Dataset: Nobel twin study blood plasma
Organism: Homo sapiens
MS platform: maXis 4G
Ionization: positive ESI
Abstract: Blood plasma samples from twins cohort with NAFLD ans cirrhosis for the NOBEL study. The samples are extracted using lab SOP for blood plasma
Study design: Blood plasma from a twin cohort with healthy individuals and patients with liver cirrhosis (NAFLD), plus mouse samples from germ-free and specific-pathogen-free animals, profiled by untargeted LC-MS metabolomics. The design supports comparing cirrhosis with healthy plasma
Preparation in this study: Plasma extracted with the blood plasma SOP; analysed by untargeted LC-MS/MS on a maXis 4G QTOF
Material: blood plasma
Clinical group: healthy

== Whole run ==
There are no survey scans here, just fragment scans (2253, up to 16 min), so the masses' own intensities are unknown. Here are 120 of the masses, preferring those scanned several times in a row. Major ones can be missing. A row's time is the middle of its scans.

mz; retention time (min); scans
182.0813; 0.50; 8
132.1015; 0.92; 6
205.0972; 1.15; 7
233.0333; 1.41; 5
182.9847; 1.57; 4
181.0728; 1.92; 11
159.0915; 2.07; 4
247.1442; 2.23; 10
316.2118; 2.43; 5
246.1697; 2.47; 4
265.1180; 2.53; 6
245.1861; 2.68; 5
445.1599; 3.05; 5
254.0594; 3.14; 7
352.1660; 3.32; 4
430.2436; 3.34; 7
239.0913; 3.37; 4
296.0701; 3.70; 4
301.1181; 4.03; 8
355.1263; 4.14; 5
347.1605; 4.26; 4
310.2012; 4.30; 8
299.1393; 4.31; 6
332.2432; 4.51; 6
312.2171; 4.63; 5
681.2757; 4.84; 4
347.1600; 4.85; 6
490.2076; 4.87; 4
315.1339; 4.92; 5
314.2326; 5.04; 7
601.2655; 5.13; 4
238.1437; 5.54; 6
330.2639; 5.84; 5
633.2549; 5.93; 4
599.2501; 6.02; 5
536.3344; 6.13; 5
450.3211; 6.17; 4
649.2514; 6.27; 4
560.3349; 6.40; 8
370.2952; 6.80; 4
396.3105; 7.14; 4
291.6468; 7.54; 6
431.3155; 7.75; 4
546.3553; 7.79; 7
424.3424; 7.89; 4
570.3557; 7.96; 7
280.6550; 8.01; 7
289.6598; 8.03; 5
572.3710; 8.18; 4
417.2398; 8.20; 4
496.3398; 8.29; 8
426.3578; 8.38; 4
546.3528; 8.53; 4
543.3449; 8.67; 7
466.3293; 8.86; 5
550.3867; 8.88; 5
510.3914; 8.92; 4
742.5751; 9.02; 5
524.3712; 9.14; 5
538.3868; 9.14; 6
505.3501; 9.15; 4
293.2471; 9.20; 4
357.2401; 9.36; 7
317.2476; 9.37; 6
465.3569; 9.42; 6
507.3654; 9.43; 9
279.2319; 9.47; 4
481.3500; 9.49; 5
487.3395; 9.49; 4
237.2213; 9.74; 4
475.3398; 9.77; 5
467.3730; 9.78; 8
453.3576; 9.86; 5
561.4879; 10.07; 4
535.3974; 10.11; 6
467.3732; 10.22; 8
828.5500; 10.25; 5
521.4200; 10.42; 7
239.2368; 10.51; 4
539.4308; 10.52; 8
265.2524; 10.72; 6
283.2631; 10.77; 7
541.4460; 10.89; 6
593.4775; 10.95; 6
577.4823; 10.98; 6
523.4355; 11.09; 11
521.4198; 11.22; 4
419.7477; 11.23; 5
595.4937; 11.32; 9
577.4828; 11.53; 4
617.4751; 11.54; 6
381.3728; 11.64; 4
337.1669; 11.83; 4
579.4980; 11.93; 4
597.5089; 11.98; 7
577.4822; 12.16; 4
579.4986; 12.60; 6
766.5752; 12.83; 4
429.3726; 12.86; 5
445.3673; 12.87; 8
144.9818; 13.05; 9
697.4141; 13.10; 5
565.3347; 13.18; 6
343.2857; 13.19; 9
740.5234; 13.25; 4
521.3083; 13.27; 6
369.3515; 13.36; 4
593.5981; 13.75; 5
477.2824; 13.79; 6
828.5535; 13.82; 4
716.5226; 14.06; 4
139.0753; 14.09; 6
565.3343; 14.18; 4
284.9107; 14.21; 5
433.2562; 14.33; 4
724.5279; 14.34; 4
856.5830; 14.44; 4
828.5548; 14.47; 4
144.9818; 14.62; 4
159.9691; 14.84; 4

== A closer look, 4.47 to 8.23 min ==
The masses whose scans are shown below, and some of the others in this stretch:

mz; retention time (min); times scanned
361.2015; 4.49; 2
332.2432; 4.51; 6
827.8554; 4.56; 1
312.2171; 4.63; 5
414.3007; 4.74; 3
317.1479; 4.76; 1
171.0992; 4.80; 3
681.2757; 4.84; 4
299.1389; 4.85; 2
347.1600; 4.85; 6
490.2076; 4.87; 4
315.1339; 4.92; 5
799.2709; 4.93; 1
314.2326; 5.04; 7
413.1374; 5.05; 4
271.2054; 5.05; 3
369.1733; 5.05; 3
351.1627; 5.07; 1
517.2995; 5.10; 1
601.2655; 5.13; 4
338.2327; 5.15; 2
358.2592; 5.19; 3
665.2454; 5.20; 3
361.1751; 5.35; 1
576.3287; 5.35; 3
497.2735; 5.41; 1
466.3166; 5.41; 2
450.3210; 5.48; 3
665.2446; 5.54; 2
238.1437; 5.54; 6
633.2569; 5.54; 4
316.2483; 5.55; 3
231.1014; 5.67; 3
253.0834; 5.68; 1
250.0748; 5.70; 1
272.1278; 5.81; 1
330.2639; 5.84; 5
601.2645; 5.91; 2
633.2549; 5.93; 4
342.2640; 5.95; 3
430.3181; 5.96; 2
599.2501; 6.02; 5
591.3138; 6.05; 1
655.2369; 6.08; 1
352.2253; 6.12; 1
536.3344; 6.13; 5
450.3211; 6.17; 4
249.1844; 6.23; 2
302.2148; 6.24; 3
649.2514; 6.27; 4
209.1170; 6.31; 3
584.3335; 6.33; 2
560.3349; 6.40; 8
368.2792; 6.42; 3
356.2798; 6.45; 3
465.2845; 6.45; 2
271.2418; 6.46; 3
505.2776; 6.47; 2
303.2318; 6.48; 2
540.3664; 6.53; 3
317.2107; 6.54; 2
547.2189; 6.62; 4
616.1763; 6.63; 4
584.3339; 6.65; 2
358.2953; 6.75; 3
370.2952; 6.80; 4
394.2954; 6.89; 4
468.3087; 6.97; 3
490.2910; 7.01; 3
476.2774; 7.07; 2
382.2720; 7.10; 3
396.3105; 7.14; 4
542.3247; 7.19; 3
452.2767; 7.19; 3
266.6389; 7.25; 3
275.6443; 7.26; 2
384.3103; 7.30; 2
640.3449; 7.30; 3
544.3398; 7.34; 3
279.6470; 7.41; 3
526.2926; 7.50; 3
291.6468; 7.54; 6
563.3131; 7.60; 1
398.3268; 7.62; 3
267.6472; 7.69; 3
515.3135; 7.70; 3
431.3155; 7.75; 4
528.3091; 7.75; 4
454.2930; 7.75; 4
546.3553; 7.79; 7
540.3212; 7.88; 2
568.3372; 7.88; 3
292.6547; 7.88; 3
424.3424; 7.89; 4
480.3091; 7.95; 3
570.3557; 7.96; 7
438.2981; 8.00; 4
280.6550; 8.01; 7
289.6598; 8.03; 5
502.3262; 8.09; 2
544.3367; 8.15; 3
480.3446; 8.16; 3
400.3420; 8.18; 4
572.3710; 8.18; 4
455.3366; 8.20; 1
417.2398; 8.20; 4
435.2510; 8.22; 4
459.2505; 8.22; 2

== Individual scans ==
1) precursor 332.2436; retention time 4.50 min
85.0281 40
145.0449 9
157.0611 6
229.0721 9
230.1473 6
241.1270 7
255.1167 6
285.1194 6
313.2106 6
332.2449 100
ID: Level 3: CAR 10:0;O | C17H33NO5 | [M+H]+.
Peak formulas, by exact mass: m/z 85.0281 C4H5O2+; m/z 332.2449 C17H34NO5+ precursor

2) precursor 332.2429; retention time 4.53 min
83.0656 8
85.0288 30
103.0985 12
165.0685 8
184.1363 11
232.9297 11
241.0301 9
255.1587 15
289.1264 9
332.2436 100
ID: Lipid: CAR 10:0;O (C17H33NO5, [M+H]+).
Peak formulas, by exact mass: m/z 85.0288 C4H5O2+; m/z 255.1587 C14H23O4+; m/z 332.2436 C17H34NO5+ precursor

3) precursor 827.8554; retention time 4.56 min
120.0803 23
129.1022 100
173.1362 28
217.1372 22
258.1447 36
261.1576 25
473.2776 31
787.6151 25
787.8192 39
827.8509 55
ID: Fragments with one fitting formula: 129.1022 C6H13N2O+, 120.0803 C8H10N+. Commonly read as 120.0803 (phenylalanine immonium), though other structures fit. Formula: undetermined. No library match.

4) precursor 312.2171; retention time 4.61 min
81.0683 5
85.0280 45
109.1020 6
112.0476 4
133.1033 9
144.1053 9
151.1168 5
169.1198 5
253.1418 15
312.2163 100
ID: The ion is C17H30NO4+. Estimated probability 0.97.
Peak formulas, by exact mass: m/z 85.0280 C4H5O2+; m/z 253.1418 C14H21O4+ (C3H9N lost); m/z 312.2163 C17H30NO4+ precursor

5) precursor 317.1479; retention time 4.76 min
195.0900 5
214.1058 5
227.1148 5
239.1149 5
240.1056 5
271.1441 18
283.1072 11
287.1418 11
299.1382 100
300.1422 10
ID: Ion formula probably C17H21N2O4+. Estimated probability 0.53.
Peak formulas, by exact mass: m/z 271.1441 C16H19N2O2+ (CH2O2 lost); m/z 283.1072 C16H15N2O3+; m/z 299.1382 C17H19N2O3+ (H2O lost)

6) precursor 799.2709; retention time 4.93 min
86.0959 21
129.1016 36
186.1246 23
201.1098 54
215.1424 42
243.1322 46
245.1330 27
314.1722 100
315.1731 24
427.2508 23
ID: Fragments with one fitting formula: 86.0959 C5H12N+. Commonly read as 86.0959 (leucine or isoleucine immonium), though other structures fit. Formula: undetermined. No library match.

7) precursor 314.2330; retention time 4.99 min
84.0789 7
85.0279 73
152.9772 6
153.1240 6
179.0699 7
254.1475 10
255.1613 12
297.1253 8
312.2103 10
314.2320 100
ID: The ion is C17H32NO4+. Estimated probability 0.97.
Peak formulas, by exact mass: m/z 85.0279 C4H5O2+; m/z 314.2320 C17H32NO4+ precursor

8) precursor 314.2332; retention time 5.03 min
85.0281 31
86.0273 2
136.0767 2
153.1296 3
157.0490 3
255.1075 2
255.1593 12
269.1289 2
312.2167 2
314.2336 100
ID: Lipid: CAR 10:1 (C17H31NO4, [M+H]+).
Peak formulas, by exact mass: m/z 85.0281 C4H5O2+; m/z 157.0490 C7H9O4+; m/z 255.1593 C14H23O4+ (C3H9N lost); m/z 314.2336 C17H32NO4+ precursor

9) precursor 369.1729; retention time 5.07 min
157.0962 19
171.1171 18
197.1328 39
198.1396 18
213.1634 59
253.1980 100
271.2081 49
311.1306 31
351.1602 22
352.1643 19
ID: [M+H]+ of C19H28O5S; probably dehydroepiandrosterone sulfate, CC12CCC3C(CC=C4CC(OS(=O)(=O)O)CCC43C)C1CCC2=O or a near isomer. Estimated probability 0.71. Class: Steroids and steroid derivatives.
Ranked candidates for C19H28O5S [M+H]+: dehydroepiandrosterone sulfate, CC12CCC3C(CC=C4CC(OS(=O)(=O)O)CCC43C)C1CCC2=O: 0.40; CC1CC2C(CC=C3CC(OS(=O)(=O)O)CCC32C)C2CCC(=O)C12: 0.08; none of these: 0.52
Peak formulas, by exact mass: m/z 171.1171 C13H15+; m/z 197.1328 C15H17+; m/z 198.1396 C15H18+•; m/z 213.1634 C16H21+; m/z 253.1980 C16H29S+; m/z 311.1306 C16H23O4S+ (C3H6O lost); m/z 351.1602 C19H27O4S+ (H2O lost)

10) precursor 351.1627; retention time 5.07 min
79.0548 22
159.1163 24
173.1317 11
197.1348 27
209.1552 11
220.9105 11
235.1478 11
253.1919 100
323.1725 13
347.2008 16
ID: Comes out with scan 9, and the two masses fit one molecule, C19H28O5S, as [M+H]+ there and [M+H-H2O]+ here. The ion is then C19H27O4S+.

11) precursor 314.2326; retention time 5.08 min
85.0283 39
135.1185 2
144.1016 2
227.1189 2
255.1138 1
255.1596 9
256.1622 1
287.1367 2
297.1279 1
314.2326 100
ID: Fragments are those of a acylcarnitine. Mass fits CAR 10:1, C17H31NO4, as [M+H]+. Double-bond position and branching are not determined.
Peak formulas, by exact mass: m/z 85.0283 C4H5O2+; m/z 144.1016 C7H14NO2+; m/z 314.2326 C17H32NO4+ precursor

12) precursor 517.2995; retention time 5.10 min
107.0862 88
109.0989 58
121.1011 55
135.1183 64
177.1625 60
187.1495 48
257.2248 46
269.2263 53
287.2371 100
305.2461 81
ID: Ion formula probably C26H45O10+.

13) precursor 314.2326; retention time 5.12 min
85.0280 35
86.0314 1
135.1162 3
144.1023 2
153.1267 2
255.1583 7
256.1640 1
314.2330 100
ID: acylcarnitine; CAR 10:1; C17H31NO4; [M+H]+.
Peak formulas, by exact mass: m/z 85.0280 C4H5O2+; m/z 135.1162 C10H15+; m/z 144.1023 C7H14NO2+; m/z 153.1267 C10H17O+; m/z 255.1583 C14H23O4+ (C3H9N lost); m/z 314.2330 C17H32NO4+ precursor

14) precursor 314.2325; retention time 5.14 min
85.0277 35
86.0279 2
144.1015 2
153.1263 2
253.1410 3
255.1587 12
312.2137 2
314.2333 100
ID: acylcarnitine; CAR 10:1; C17H31NO4; [M+H]+. The chain is known only by its carbons and double bonds.
Peak formulas, by exact mass: m/z 85.0277 C4H5O2+; m/z 144.1015 C7H14NO2+; m/z 153.1263 C10H17O+; m/z 255.1587 C14H23O4+ (C3H9N lost); m/z 314.2333 C17H32NO4+ precursor

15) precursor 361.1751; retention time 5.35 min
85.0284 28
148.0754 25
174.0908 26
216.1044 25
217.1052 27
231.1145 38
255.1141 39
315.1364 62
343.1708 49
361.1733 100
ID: Fragments with one fitting formula: 85.0284 C4H5O2+. Formula: undetermined. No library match.

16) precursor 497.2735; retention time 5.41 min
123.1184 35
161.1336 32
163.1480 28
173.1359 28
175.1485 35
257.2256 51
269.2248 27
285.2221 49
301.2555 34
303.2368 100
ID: Ion formula probably C26H41O9+.

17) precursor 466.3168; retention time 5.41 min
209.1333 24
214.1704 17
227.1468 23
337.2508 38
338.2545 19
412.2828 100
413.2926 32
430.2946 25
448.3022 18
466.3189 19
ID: The ion is C26H44NO6+. Estimated probability 1.00.
Peak formulas, by exact mass: m/z 214.1704 C16H22+•; m/z 337.2508 C24H33O+; m/z 412.2828 C26H38NO3+ (3 H2O lost); m/z 413.2926 C26H39NO3+•; m/z 430.2946 C26H40NO4+ (2 H2O lost); m/z 466.3189 C26H44NO6+ precursor

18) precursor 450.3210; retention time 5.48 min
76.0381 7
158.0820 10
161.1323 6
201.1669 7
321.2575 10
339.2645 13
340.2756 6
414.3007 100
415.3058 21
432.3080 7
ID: Glycoursodeoxycholic acid, CC(CCC(=O)NCC(=O)O)C1CCC2C3C(O)CC4CC(O)CCC4(C)C3CCC12C or a close isomer (C26H43NO5, [M+H]+). Estimated probability 0.96.
Peak formulas, by exact mass: m/z 76.0381 C2H6NO2+; m/z 161.1323 C12H17+; m/z 321.2575 C24H33+; m/z 414.3007 C26H40NO3+ (2 H2O lost); m/z 432.3080 C26H42NO4+ (H2O lost)

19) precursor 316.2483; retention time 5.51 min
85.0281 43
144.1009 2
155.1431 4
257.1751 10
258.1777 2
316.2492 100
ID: acylcarnitine; CAR 10:0; C17H33NO4; [M+H]+.
Peak formulas, by exact mass: m/z 85.0281 C4H5O2+; m/z 144.1009 C7H14NO2+; m/z 155.1431 C10H19O+; m/z 257.1751 C14H25O4+ (C3H9N lost); m/z 316.2492 C17H34NO4+ precursor

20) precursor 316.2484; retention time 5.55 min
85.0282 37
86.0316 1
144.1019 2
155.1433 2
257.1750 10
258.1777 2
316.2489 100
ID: [M+H]+ of CAR 10:0, C17H33NO4 (rule-based lipid annotation).
Peak formulas, by exact mass: m/z 85.0282 C4H5O2+; m/z 144.1019 C7H14NO2+; m/z 155.1433 C10H19O+; m/z 257.1750 C14H25O4+ (C3H9N lost); m/z 316.2489 C17H34NO4+ precursor

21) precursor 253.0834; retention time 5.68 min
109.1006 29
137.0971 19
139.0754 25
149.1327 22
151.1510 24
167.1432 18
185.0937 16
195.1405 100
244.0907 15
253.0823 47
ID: The ion is C14H14NaO3+. Another ion of the same compound would help confirm this. Much of the strong signal is not assigned to this ion.

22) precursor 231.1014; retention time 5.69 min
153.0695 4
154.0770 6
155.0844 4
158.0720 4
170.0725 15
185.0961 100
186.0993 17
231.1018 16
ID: The ion is C14H15O3+. Estimated probability 1.00. Class: Naphthalenes.
Peak formulas, by exact mass: m/z 170.0725 C12H10O+•; m/z 185.0961 C13H13O+ (CH2O2 lost); m/z 231.1018 C14H15O3+ precursor

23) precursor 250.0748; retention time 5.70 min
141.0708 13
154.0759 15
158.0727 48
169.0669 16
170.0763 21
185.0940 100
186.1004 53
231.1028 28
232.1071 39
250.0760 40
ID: Reads as calcium adduct ion (CaC11H16NO3+). Estimated probability 0.57.

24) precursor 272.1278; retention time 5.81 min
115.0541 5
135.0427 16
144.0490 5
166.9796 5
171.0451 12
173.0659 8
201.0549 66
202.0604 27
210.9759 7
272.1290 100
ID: The ion is C16H18NO3+. A better scan would help confirm this.

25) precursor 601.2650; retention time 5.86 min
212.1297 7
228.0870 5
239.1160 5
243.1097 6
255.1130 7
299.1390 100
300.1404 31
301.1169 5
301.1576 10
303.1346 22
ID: The ion is C33H37N4O7+. Estimated probability 0.95.
Peak formulas, by exact mass: m/z 228.0870 C10H14NO5+; m/z 255.1130 C15H15N2O2+; m/z 299.1390 C17H19N2O3+; m/z 301.1169 C16H17N2O4+; m/z 301.1576 C22H21O+; m/z 303.1346 C19H17N3O+•

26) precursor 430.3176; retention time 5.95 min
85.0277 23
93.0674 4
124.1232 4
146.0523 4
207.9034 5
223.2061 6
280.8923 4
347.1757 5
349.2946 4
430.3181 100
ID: acylcarnitine; CAR 16:1;O2; C23H43NO6; [M+H]+.
Peak formulas, by exact mass: m/z 85.0277 C4H5O2+; m/z 349.2946 C19H41O5+ (C4H3NO lost); m/z 430.3181 C23H44NO6+ precursor

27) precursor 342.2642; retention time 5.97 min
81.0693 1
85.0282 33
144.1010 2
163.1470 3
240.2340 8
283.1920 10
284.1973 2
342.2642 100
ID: The ion is C19H36NO4+. Estimated probability 1.00.
Peak formulas, by exact mass: m/z 85.0282 C4H5O2+; m/z 144.1010 C7H14NO2+; m/z 163.1470 C12H19+; m/z 342.2642 C19H36NO4+ precursor

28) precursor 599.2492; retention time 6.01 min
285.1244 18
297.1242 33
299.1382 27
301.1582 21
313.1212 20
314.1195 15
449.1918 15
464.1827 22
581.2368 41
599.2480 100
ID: Ion formula probably C33H35N4O7+. Estimated probability 0.55.
Peak formulas, by exact mass: m/z 285.1244 C19H15N3+•; m/z 297.1242 C20H15N3+•; m/z 299.1382 C17H19N2O3+; m/z 301.1582 C22H21O+; m/z 313.1212 C22H17O2+; m/z 449.1918 C25H27N3O5+•; m/z 581.2368 C33H33N4O6+ (H2O lost); m/z 599.2480 C33H35N4O7+ precursor

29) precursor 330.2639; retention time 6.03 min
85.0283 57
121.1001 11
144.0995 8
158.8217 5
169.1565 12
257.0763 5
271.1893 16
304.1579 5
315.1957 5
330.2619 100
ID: The ion is C18H36NO4+. Estimated probability 0.96.
Peak formulas, by exact mass: m/z 85.0283 C4H5O2+; m/z 121.1001 C9H13+; m/z 271.1893 C15H27O4+ (C3H9N lost); m/z 330.2619 C18H36NO4+ precursor

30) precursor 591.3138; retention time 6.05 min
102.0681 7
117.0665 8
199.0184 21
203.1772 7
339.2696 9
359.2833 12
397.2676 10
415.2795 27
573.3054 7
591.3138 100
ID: The ion is C30H48NaO10+.

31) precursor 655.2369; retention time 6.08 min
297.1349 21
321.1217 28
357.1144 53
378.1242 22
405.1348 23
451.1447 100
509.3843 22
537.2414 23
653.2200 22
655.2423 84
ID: Formula: undetermined. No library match.

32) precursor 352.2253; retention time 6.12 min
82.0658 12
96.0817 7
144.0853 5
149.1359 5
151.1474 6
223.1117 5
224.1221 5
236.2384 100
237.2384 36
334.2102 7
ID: The ion is C16H35NO5P+. A better scan would help confirm this. Much of the strong signal is not assigned to this ion.

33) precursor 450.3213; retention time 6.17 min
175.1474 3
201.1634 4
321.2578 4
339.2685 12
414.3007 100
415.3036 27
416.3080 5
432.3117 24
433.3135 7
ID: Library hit: Glycoursodeoxycholic acid; C26H43NO5; [M+H]+; CC(CCC(=O)NCC(=O)O)C1CCC2C3C(O)CC4CC(O)CCC4(C)C3CCC12C. Could also be Glycohyodeoxycholic acid (CC(CCC(=O)NCC(=O)O)C1CCC2C3CC(O)C4CC(O)CCC4(C)C3CCC12C).
Peak formulas, by exact mass: m/z 175.1474 C13H19+; m/z 201.1634 C15H21+; m/z 321.2578 C24H33+; m/z 339.2685 C24H35O+; m/z 414.3007 C26H40NO3+ (2 H2O lost)

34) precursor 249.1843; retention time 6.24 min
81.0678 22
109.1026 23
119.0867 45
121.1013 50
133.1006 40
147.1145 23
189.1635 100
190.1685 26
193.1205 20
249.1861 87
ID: Neutral losses: C4H8 to 193.1205, C2H4O2 to 189.1635. Fragments with one fitting formula: 133.1006 C10H13+, 121.1013 C9H13+. Formula: undetermined. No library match.

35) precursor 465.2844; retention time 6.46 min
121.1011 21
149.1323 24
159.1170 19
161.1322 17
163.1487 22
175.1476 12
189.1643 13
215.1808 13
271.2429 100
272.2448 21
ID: The ion is C26H41O7+.

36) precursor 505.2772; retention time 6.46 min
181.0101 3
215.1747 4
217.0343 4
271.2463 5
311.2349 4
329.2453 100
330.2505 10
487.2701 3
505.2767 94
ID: Likely formula C26H42O8 ([M+Na]+, ion C26H42NaO8+). Estimated probability 0.86.
Peak formulas, by exact mass: m/z 217.0343 C8H9O7+; m/z 329.2453 C20H34NaO2+; m/z 505.2767 C26H42NaO8+ precursor

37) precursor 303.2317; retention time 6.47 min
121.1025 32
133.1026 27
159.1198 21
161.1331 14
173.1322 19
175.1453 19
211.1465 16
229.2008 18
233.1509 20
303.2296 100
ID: The ion is C20H31O2+.

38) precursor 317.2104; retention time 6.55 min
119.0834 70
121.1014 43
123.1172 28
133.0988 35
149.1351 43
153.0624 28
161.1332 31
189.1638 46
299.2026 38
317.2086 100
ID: The ion is C20H29O3+.

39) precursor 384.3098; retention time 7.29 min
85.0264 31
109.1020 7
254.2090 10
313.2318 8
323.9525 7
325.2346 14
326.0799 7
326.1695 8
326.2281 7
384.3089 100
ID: Ion formula probably C22H42NO4+. A better scan would help confirm this.

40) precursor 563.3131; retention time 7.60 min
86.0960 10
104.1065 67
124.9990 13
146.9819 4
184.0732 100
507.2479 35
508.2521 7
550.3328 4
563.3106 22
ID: Fragments with one fitting formula: 104.1065 C5H14NO+, 86.0960 C5H12N+. Commonly read as 104.1065 (choline), though other structures fit. Formula: undetermined. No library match.

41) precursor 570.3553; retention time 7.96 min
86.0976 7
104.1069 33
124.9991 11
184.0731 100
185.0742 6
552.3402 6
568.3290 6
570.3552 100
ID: Tentatively the lipid LPC 22:5 (C30H52NO7P, [M+H]+). A better scan would help confirm this. Estimated probability 0.69.
Peak formulas, by exact mass: m/z 104.1069 C5H14NO+; m/z 124.9991 C2H6O4P+; m/z 184.0731 C5H15NO4P+; m/z 570.3552 C30H53NO7P+ precursor

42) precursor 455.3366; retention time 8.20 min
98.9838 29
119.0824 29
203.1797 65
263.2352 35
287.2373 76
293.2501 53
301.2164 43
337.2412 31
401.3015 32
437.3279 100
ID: Ion formula probably C26H47O6+. A better scan would help confirm this. Much of the strong signal is not assigned to this ion.

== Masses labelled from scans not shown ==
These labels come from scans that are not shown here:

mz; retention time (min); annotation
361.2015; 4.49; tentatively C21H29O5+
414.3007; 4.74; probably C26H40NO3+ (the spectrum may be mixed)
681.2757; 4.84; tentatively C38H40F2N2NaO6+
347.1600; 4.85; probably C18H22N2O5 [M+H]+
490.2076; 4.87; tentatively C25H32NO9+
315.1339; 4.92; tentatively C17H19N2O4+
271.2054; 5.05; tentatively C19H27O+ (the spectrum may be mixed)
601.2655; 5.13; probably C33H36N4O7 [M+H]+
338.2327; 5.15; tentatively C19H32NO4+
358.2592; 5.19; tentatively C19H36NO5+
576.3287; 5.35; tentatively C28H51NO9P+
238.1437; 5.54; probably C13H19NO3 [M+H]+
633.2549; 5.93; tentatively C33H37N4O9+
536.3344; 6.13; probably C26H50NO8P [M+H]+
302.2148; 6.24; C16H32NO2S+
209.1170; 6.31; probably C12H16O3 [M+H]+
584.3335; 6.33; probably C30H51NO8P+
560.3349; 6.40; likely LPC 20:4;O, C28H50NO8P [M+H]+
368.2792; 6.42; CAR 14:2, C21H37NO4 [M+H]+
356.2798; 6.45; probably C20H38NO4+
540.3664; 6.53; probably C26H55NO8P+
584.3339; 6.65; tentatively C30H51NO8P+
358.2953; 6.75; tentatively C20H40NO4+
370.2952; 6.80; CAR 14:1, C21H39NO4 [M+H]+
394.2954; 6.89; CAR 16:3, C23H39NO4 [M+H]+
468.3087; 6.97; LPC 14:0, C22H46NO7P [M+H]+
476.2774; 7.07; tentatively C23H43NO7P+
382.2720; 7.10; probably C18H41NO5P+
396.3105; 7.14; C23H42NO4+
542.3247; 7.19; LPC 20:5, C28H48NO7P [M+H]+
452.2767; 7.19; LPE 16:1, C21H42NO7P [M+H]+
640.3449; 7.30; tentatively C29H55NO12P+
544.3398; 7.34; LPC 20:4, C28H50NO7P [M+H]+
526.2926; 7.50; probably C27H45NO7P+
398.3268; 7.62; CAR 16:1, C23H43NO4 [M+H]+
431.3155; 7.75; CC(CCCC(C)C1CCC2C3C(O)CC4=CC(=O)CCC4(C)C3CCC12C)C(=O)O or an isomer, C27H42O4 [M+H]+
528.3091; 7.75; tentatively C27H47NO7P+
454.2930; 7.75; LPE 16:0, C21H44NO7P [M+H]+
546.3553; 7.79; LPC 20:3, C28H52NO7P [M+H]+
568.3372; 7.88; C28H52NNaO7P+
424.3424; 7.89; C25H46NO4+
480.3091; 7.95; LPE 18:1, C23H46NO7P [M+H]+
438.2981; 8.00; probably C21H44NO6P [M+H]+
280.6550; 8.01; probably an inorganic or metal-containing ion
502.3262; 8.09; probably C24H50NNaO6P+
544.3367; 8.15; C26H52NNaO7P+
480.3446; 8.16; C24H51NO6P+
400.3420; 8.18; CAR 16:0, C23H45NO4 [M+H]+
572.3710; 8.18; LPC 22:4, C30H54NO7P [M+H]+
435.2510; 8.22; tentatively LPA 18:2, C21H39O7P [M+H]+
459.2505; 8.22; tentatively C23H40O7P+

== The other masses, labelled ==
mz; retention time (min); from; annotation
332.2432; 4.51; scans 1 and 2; CAR 10:0;O, C17H33NO5 [M+H]+
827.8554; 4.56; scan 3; unlabelled
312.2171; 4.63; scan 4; C17H30NO4+
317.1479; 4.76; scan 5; tentatively C17H21N2O4+
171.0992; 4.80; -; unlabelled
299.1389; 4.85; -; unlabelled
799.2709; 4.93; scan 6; unlabelled
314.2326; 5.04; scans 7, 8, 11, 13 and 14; CAR 10:1, C17H31NO4 [M+H]+
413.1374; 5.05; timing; probably [M+2Na-H]+ of the molecule that gives 369.1733 (likely dehydroepiandrosterone sulfate or an isomer)
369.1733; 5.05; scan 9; likely dehydroepiandrosterone sulfate or an isomer, C19H28O5S [M+H]+
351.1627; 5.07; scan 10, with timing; probably [M+H-H2O]+ of the molecule that gives 369.1733 (likely dehydroepiandrosterone sulfate or an isomer)
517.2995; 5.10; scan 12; tentatively C26H45O10+
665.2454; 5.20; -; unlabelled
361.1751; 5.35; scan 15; unlabelled
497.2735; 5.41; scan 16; tentatively C26H41O9+
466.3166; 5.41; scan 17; C26H44NO6+
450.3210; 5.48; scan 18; Glycoursodeoxycholic acid or an isomer, C26H43NO5 [M+H]+
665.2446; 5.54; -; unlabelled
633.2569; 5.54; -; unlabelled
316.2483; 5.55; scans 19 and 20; CAR 10:0, C17H33NO4 [M+H]+
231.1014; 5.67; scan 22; C14H15O3+
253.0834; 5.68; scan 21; probably C14H14NaO3+ (the spectrum may be mixed)
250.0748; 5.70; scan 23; probably a calcium adduct ion
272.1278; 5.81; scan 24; probably C16H18NO3+
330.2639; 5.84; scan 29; C18H36NO4+
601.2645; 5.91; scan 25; C33H37N4O7+
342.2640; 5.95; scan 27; C19H36NO4+
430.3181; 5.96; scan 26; CAR 16:1;O2, C23H43NO6 [M+H]+
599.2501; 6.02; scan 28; tentatively C33H35N4O7+
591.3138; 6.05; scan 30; probably C30H48NaO10+
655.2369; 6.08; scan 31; unlabelled
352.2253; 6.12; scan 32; probably C16H35NO5P+ (the spectrum may be mixed)
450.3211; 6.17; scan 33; putatively Glycoursodeoxycholic acid or an isomer, C26H43NO5 [M+H]+
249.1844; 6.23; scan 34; unlabelled
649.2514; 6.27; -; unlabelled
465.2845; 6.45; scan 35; probably C26H41O7+
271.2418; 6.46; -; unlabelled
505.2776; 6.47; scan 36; probably C26H42O8 [M+Na]+
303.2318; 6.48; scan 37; probably C20H31O2+
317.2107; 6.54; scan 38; probably C20H29O3+
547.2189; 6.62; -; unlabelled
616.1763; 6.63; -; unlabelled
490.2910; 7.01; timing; probably [M+Na]+ of the molecule that gives 468.3087 (LPC 14:0)
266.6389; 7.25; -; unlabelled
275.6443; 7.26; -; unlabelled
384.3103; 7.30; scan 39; tentatively C22H42NO4+
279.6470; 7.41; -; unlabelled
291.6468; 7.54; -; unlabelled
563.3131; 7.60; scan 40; unlabelled
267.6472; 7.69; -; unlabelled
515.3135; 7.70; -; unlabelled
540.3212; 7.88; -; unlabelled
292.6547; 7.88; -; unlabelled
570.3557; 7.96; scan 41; tentatively LPC 22:5, C30H52NO7P [M+H]+
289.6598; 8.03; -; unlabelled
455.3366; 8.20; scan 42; tentatively C26H47O6+ (the spectrum may be mixed)
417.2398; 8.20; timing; probably [M+H-H2O]+ of the molecule that gives 435.2510 (tentatively LPA 18:2)

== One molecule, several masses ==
- At 5.05 min, 3 masses probably come from one molecule, likely dehydroepiandrosterone sulfate or an isomer (C19H28O5S): 369.1733 [M+H]+, 351.1627 [M+H-H2O]+ and 413.1374 [M+2Na-H]+.
- At 6.97 min, 2 masses probably come from one molecule, LPC 14:0 (C22H46NO7P): 468.3087 [M+H]+ and 490.2910 [M+Na]+.
- At 8.22 min, 2 masses probably come from one molecule, tentatively LPA 18:2 (C21H39O7P): 435.2510 [M+H]+ and 417.2398 [M+H-H2O]+.